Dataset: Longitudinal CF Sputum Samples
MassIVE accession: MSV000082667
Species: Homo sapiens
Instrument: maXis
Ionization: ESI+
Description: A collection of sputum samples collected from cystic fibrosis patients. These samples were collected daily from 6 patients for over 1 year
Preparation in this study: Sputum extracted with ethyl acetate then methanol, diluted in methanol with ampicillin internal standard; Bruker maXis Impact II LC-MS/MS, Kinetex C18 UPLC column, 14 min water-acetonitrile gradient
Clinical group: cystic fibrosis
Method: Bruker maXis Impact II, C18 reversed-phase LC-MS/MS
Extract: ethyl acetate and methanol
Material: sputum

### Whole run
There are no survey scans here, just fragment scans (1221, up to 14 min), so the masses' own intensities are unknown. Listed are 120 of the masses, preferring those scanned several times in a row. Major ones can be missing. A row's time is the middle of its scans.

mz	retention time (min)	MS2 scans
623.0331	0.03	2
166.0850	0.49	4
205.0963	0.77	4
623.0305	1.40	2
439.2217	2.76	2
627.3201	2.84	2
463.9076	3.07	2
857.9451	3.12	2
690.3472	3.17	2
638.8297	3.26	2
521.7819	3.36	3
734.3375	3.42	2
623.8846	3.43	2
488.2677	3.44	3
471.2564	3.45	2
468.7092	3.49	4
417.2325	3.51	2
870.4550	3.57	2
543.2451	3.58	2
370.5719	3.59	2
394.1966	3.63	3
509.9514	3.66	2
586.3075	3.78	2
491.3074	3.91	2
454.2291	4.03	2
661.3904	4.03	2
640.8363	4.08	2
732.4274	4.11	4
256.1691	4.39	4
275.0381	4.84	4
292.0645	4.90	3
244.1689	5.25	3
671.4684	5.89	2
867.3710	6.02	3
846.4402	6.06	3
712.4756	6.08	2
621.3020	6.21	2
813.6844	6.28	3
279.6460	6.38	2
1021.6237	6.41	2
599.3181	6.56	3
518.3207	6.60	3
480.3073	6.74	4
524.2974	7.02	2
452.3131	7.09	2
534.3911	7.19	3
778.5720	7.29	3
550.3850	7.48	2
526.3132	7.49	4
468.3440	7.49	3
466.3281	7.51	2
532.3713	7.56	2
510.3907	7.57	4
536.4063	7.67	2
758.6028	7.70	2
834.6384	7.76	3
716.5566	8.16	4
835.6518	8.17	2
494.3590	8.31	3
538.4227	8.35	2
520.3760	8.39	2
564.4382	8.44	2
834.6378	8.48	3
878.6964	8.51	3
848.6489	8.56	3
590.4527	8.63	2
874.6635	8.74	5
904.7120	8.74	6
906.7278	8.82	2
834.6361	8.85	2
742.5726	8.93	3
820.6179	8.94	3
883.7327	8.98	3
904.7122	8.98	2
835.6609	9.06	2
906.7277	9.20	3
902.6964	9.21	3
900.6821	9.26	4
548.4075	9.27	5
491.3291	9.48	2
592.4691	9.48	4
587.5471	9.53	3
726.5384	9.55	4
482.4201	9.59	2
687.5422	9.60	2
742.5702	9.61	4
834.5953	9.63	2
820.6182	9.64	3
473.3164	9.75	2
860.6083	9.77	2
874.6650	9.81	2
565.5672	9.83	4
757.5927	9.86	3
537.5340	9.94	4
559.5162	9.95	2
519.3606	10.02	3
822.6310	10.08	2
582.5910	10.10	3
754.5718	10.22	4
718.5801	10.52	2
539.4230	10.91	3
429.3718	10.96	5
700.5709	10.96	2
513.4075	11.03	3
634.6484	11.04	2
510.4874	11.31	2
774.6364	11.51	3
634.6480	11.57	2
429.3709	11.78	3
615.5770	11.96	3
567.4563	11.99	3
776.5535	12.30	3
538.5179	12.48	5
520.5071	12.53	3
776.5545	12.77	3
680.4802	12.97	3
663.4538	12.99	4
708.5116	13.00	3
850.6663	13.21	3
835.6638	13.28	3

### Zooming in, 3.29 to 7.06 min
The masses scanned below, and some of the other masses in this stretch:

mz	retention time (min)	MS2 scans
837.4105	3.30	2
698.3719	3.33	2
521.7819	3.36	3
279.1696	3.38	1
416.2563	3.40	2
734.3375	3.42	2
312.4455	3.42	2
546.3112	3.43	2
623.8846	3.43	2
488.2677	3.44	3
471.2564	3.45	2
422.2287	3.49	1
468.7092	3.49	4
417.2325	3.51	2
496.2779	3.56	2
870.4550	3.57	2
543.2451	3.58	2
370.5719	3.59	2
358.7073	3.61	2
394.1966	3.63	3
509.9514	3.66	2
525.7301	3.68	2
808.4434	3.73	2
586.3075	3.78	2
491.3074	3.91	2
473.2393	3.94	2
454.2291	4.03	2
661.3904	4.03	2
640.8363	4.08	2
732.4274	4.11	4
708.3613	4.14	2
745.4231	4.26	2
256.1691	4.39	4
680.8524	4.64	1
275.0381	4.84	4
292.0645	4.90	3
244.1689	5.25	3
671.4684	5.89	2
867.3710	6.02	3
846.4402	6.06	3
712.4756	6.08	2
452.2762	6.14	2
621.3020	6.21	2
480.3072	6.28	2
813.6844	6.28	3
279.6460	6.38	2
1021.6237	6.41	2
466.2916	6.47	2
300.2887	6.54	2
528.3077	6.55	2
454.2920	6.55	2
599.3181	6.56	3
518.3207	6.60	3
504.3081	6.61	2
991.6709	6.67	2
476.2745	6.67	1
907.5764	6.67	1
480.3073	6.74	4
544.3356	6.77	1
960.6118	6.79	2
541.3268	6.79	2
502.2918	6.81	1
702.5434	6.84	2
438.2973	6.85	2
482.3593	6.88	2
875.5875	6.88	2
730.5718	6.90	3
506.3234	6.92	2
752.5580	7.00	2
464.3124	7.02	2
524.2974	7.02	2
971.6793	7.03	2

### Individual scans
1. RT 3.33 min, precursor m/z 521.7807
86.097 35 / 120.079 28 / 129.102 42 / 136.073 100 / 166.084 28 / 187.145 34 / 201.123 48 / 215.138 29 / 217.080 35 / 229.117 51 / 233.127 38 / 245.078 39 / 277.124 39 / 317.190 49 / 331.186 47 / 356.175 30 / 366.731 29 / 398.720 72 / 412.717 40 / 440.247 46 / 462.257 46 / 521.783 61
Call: Fragments with one fitting formula: 120.079 C8H10N+, 86.097 C5H12N+.

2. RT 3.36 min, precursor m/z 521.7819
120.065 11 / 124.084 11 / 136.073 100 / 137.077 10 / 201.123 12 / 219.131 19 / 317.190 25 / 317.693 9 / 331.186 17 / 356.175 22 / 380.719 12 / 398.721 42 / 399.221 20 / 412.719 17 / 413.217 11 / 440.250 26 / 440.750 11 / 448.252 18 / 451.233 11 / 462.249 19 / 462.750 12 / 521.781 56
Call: Fragments with one fitting formula: 120.065 C4H10NO3+.

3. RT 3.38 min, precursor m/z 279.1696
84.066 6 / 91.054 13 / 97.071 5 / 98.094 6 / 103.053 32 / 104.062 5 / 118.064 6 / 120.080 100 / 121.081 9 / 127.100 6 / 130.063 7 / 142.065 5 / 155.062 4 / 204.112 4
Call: Likely formula C15H22N2O3 ([M+H]+, ion C15H23N2O3+). A better scan would help confirm this.
Ranked candidates for C15H22N2O3 [M+H]+: H-Phe-Leu-OH, CC(C)CC(NC(=O)C(N)Cc1ccccc1)C(=O)O, p=0.09; Phenylalanylisoleucine, CCC(C)C(NC(=O)C(N)Cc1ccccc1)C(=O)O, p=0.04; none of these, p=0.87
Peaks: 91.054: C7H7+; 103.053: C8H7+; 118.064: C8H8N+; 120.080: C8H10N+

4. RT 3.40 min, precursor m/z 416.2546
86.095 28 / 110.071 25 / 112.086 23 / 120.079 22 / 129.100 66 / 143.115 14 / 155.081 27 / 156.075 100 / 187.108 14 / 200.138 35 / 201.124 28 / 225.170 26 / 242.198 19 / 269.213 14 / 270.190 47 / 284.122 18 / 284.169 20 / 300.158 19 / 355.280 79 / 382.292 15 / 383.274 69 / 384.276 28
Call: Fragments with one fitting formula: 156.075 C6H10N3O2+, 120.079 C8H10N+, 112.086 C5H10N3+, 86.095 C5H12N+.

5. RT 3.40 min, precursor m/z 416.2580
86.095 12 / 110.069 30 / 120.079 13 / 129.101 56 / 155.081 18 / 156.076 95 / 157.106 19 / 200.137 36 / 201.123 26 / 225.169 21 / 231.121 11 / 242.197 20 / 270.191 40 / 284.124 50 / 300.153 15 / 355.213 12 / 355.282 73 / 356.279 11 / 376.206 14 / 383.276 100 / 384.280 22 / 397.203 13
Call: Fragments with one fitting formula: 157.106 C6H13N4O+.

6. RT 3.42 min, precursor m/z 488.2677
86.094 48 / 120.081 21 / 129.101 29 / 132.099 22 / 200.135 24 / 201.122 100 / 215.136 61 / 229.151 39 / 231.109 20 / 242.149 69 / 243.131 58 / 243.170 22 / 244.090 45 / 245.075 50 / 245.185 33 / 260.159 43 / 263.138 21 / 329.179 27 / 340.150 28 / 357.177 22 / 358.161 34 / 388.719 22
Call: Best ion formula, uncertain: C21H38N5O8+. A better scan would help confirm this.
Peaks: 120.081: C8H10N+; 129.101: C6H13N2O+; 201.122: C9H17N2O3+; 243.131: C9H17N5O3+•; 243.170: C12H23N2O3+; 244.090: C9H14N3O5+; 245.075: C9H13N2O6+; 245.185: C12H25N2O3+; 260.159: C11H22N3O4+; 263.138: C14H19N2O3+; 329.179: C14H25N4O5+; 357.177: C20H25N2O4+

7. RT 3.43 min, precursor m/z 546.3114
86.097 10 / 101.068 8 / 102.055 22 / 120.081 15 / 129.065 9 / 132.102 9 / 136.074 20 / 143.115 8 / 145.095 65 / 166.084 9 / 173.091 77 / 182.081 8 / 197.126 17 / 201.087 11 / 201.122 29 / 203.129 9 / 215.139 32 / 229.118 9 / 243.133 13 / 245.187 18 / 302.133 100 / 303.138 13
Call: Best ion formula, uncertain: C24H44N5O9+.
Peaks: 102.055: C4H8NO2+; 120.081: C8H10N+; 129.065: C5H9N2O2+; 136.074: C8H10NO+; 166.084: C9H12NO2+; 173.091: C7H13N2O3+; 182.081: C9H12NO3+; 197.126: C10H17N2O2+; 201.087: C11H11N3O+•; 201.122: C9H17N2O3+; 215.139: C13H17N3+•; 243.133: C11H19N2O4+; 245.187: C15H23N3+•; 302.133: C12H20N3O6+

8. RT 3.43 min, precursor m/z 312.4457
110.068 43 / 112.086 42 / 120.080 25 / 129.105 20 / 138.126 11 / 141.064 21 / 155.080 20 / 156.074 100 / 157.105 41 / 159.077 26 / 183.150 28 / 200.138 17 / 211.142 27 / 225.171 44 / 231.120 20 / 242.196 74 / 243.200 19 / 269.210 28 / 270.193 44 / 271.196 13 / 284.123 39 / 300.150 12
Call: Fragments with one fitting formula: 112.086 C5H10N3+.

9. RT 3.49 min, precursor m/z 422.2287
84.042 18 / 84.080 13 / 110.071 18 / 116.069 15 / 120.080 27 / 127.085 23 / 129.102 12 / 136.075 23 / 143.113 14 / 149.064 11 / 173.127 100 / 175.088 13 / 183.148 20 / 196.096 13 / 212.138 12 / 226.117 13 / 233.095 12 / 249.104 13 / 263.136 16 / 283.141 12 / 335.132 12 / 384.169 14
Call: Fragments with one fitting formula: 136.075 C8H10NO+, 129.102 C6H13N2O+, 120.080 C8H10N+, 116.069 C5H10NO2+, 84.080 C5H10N+.

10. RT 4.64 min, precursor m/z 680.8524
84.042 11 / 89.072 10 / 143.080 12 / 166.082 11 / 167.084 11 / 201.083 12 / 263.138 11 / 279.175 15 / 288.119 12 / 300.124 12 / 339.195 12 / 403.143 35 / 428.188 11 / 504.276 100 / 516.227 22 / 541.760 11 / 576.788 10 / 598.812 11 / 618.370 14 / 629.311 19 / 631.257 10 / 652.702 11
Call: Fragments with one fitting formula: 143.080 C6H11N2O2+.

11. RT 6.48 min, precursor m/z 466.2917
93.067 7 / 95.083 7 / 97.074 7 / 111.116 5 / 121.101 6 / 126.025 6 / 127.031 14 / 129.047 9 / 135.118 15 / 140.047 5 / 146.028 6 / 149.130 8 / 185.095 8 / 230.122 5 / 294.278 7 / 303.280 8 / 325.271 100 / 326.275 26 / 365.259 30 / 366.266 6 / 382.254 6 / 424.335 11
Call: Lipid: LPE 17:1 (C22H44NO7P, [M+H]+).
Peaks: 111.116: C8H15+; 140.047: C3H11NO3P+; 185.095: C13H13O+; 294.278: C19H36NO+; 325.271: C20H37O3+

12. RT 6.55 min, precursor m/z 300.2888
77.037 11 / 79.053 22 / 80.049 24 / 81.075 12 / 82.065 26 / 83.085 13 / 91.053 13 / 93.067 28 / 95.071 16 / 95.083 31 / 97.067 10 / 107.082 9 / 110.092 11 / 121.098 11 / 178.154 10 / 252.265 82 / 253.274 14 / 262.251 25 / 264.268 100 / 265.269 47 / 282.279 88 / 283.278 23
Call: [M+H]+ of C18H37NO2. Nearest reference: SPB 18:1;O2; the fit is partial. Compound class: sphingoid base.
Peaks: 79.053: C6H7+; 82.065: C5H8N+; 83.085: C6H11+; 91.053: C7H7+; 252.265: C17H34N+; 264.268: C18H34N+; 282.279: C18H36NO+

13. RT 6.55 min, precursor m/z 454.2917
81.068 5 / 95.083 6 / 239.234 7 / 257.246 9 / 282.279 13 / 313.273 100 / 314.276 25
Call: Fragments are those of a lysophosphatidylethanolamine. Mass fits LPE 16:0, C21H44NO7P, as [M+H]+.
Peaks: 257.246: C16H33O2+; 313.273: C19H37O3+

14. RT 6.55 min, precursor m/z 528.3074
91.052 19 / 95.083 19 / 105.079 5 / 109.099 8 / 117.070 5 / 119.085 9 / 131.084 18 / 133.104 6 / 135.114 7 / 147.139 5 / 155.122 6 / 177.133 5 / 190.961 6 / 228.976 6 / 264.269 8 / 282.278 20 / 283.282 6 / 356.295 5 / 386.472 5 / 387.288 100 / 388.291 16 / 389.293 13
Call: Lipid: LPE 22:5 (C27H46NO7P, [M+H]+).
Peaks: 117.070: C9H9+; 119.085: C9H11+; 131.084: C10H11+; 282.278: C18H36NO+; 387.288: C25H39O3+

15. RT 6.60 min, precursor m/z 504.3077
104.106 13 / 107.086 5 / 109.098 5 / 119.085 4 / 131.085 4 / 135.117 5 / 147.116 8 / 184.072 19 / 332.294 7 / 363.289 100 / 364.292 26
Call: The ion is C25H47NO7P+. Likely class: Glycerophospholipids.
Peaks: 104.106: C5H14NO+; 119.085: C9H11+; 131.085: C10H11+; 135.117: C10H15+; 147.116: C11H15+; 332.294: C22H38NO+; 363.289: C23H39O3+

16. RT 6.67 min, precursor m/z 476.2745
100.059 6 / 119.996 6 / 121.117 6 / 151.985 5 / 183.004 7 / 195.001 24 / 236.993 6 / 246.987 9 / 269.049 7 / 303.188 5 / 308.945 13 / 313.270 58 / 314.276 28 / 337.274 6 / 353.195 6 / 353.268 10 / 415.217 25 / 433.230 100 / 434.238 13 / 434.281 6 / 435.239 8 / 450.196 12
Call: Probably LPE 16:0, C21H44NO7P, as [M+Na]+.
Peaks: 195.001: C3H9NaO6P+; 313.270: C19H37O3+; 415.217: C19H37NaO6P+; 433.230: C19H39NaO7P+

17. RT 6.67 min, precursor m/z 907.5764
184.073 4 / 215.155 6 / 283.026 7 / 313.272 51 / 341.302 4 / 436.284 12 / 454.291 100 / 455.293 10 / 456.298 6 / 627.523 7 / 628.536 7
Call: Comes out with scan 16, and the two masses fit one molecule, C21H44NO7P, as [M+Na]+ there and [2M+H]+ here. So this ion is probably C42H89N2O14P2+.
Peaks: 313.272: C19H37O3+; 341.302: C21H41O3+; 628.536: C37H75NO4P+

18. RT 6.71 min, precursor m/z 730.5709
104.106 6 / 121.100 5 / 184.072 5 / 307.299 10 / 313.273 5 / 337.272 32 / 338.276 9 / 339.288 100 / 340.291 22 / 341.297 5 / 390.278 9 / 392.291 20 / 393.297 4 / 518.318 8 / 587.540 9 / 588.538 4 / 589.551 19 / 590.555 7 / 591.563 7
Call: The ion is C41H81NO7P+.
Peaks: 104.106: C5H14NO+; 121.100: C9H13+; 313.273: C19H37O3+; 337.272: C21H37O3+; 339.288: C21H39O3+; 390.278: C27H36NO+; 393.297: C24H41O4+; 518.318: C26H49NO7P+; 589.551: C39H73O3+

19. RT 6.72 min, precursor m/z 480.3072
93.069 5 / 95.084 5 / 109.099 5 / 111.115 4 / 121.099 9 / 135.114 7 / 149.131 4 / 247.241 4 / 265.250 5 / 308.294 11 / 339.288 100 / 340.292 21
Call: Fragments are those of a lysophosphatidylethanolamine. Mass fits LPE 18:1, C23H46NO7P, as [M+H]+.
Peaks: 93.069: C7H9+; 95.084: C7H11+; 149.131: C11H17+; 247.241: C18H31+; 265.250: C18H33O+; 308.294: C20H38NO+; 339.288: C21H39O3+

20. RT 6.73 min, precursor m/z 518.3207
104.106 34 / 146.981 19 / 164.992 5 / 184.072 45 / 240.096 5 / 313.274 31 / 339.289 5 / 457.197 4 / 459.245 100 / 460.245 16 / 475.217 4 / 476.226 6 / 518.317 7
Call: [M+Na]+ of LPC 16:0, C24H50NO7P.
Peaks: 104.106: C5H14NO+; 146.981: C2H5NaO4P+; 164.992: C2H7NaO5P+; 313.274: C22H35N+•; 339.289: C21H39O3+; 459.245: C21H41NaO7P+; 518.317: C24H50NNaO7P+ (precursor)

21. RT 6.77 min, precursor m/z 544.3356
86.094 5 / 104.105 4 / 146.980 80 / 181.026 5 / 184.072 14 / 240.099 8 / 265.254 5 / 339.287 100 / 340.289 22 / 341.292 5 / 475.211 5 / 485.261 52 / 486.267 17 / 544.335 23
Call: Likely formula C26H52NO7P ([M+Na]+, ion C26H52NNaO7P+). Likely class: Glycerophospholipids.
Peaks: 146.980: C2H5NaO4P+; 339.287: C21H39O3+; 485.261: C23H43NaO7P+; 544.335: C26H52NNaO7P+ (precursor)

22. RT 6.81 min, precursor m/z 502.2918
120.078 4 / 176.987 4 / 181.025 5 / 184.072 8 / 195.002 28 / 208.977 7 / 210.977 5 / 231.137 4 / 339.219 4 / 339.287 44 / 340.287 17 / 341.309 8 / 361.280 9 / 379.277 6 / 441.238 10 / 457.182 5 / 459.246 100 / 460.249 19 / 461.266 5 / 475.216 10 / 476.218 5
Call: The ion is C23H46NNaO7P+. Likely class: Glycerophospholipids.
Peaks: 120.078: C6H11NNa+; 195.002: C3H9NaO6P+; 231.137: C15H19O2+; 339.287: C21H39O3+; 379.277: C21H40NaO4+; 459.246: C21H41NaO7P+; 461.266: C23H42O7P+

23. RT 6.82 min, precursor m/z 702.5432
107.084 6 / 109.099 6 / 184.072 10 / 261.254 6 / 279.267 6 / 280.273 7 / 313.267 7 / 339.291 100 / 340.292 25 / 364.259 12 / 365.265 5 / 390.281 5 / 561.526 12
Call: The ion is C39H77NO7P+.
Peaks: 107.084: C8H11+; 279.267: C19H35O+; 339.291: C24H37N+•

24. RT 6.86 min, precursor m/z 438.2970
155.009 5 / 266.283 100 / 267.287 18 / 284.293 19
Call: LPE O-16:1, C21H44NO6P, [M+H]+ (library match).
Peaks: 155.009: C3H8O5P+; 266.283: C18H36N+; 284.293: C18H38NO+

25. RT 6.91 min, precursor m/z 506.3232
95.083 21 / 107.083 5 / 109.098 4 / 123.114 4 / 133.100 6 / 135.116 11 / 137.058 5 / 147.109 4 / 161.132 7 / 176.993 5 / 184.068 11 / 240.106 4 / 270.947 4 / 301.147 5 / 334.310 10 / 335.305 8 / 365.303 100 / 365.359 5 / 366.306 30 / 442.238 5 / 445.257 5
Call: The ion is C25H49NO7P+. Likely class: Glycerophospholipids.
Peaks: 133.100: C10H13+; 135.116: C10H15+; 161.132: C12H17+; 176.993: C5H6O5P+; 365.303: C23H41O3+

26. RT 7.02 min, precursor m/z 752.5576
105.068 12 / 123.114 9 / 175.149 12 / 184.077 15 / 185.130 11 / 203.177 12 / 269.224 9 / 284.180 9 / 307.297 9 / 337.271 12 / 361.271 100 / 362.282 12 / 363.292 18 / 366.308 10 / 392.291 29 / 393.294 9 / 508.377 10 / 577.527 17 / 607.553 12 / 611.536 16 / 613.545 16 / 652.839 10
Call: The ion is C43H79NO7P+. Likely class: Glycerophospholipids.
Peaks: 185.130: C14H17+; 203.177: C15H23+; 269.224: C20H29+; 307.297: C21H39O+; 337.271: C21H37O3+; 361.271: C23H37O3+; 362.282: C26H36N+; 577.527: C34H74O4P+; 611.536: C41H71O3+

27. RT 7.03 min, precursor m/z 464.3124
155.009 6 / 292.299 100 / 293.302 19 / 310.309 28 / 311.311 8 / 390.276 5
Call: Lipid LPE O-18:2 (C23H46NO6P, [M+H]+), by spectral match. (ether lysophosphatidylethanolamine).
Peaks: 155.009: C3H8O5P+; 292.299: C20H38N+; 310.309: C20H40NO+; 390.276: C20H41NO4P+

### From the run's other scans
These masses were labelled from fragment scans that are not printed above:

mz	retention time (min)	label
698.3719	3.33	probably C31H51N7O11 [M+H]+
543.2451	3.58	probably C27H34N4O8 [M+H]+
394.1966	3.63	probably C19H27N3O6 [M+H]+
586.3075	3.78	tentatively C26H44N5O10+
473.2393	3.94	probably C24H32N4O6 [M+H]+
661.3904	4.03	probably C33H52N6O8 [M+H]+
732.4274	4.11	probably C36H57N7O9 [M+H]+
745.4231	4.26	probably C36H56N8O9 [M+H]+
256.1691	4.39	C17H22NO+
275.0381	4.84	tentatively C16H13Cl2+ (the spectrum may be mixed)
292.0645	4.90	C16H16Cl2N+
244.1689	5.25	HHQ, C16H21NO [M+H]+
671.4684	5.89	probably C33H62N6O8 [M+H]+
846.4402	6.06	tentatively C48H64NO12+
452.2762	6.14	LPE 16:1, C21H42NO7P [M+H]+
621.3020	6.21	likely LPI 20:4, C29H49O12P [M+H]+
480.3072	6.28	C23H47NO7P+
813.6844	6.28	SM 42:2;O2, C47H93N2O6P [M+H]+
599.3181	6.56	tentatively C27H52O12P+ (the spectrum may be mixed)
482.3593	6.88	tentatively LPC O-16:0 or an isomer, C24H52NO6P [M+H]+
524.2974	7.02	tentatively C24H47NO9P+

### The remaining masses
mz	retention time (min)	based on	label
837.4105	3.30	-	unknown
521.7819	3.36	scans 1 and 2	unknown
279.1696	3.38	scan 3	probably C15H22N2O3 [M+H]+
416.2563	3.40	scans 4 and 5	unknown
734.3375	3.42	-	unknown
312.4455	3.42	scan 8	unknown
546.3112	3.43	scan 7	tentatively C24H44N5O9+
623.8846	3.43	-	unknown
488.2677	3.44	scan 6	tentatively C21H38N5O8+
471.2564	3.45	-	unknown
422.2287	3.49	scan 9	unknown
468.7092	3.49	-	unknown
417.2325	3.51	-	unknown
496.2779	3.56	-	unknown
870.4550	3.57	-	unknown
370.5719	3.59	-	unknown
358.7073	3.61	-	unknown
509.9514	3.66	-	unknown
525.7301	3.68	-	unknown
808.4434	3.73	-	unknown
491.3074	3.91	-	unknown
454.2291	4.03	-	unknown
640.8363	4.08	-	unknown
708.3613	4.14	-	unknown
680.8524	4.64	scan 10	unknown
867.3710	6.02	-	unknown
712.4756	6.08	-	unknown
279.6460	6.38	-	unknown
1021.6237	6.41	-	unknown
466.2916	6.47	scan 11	LPE 17:1, C22H44NO7P [M+H]+
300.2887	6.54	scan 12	tentatively SPB 18:1;O2 or an isomer, C18H37NO2 [M+H]+
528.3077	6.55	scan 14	LPE 22:5, C27H46NO7P [M+H]+
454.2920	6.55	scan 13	LPE 16:0, C21H44NO7P [M+H]+
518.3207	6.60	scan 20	LPC 16:0, C24H50NO7P [M+Na]+
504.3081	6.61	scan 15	C25H47NO7P+
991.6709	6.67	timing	probably [2M+H]+ of the molecule that gives 518.3207 (LPC 16:0)
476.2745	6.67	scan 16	likely LPE 16:0, C21H44NO7P [M+Na]+
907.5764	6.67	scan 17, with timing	probably [2M+H]+ of the molecule that gives 476.2745 (likely LPE 16:0)
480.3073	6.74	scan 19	LPE 18:1, C23H46NO7P [M+H]+
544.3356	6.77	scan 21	probably C26H52NO7P [M+Na]+
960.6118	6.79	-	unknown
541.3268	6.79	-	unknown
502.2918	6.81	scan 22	C23H46NNaO7P+
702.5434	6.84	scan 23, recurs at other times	C39H77NO7P+ (perhaps background, or a peak's tail)
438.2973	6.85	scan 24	putatively LPE O-16:1, C21H44NO6P [M+H]+
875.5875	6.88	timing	probably [2M+H]+ of the molecule that gives 438.2973 (putatively LPE O-16:1)
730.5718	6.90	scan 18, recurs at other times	C41H81NO7P+ (perhaps background, or a peak's tail)
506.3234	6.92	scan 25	C25H49NO7P+
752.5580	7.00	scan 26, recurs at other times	C43H79NO7P+ (perhaps background, or a peak's tail)
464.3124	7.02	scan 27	putatively LPE O-18:2, C23H46NO6P [M+H]+
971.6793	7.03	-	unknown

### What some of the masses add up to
- At 6.60 min, 2 masses probably come from one molecule, LPC 16:0 (C24H50NO7P): 518.3207 [M+Na]+ and 991.6709 [2M+H]+.
- At 6.67 min, 2 masses probably come from one molecule, likely LPE 16:0 (C21H44NO7P): 476.2745 [M+Na]+ and 907.5764 [2M+H]+.
- At 6.85 min, 2 masses probably come from one molecule, putatively LPE O-16:1 (C21H44NO6P): 438.2973 [M+H]+ and 875.5875 [2M+H]+.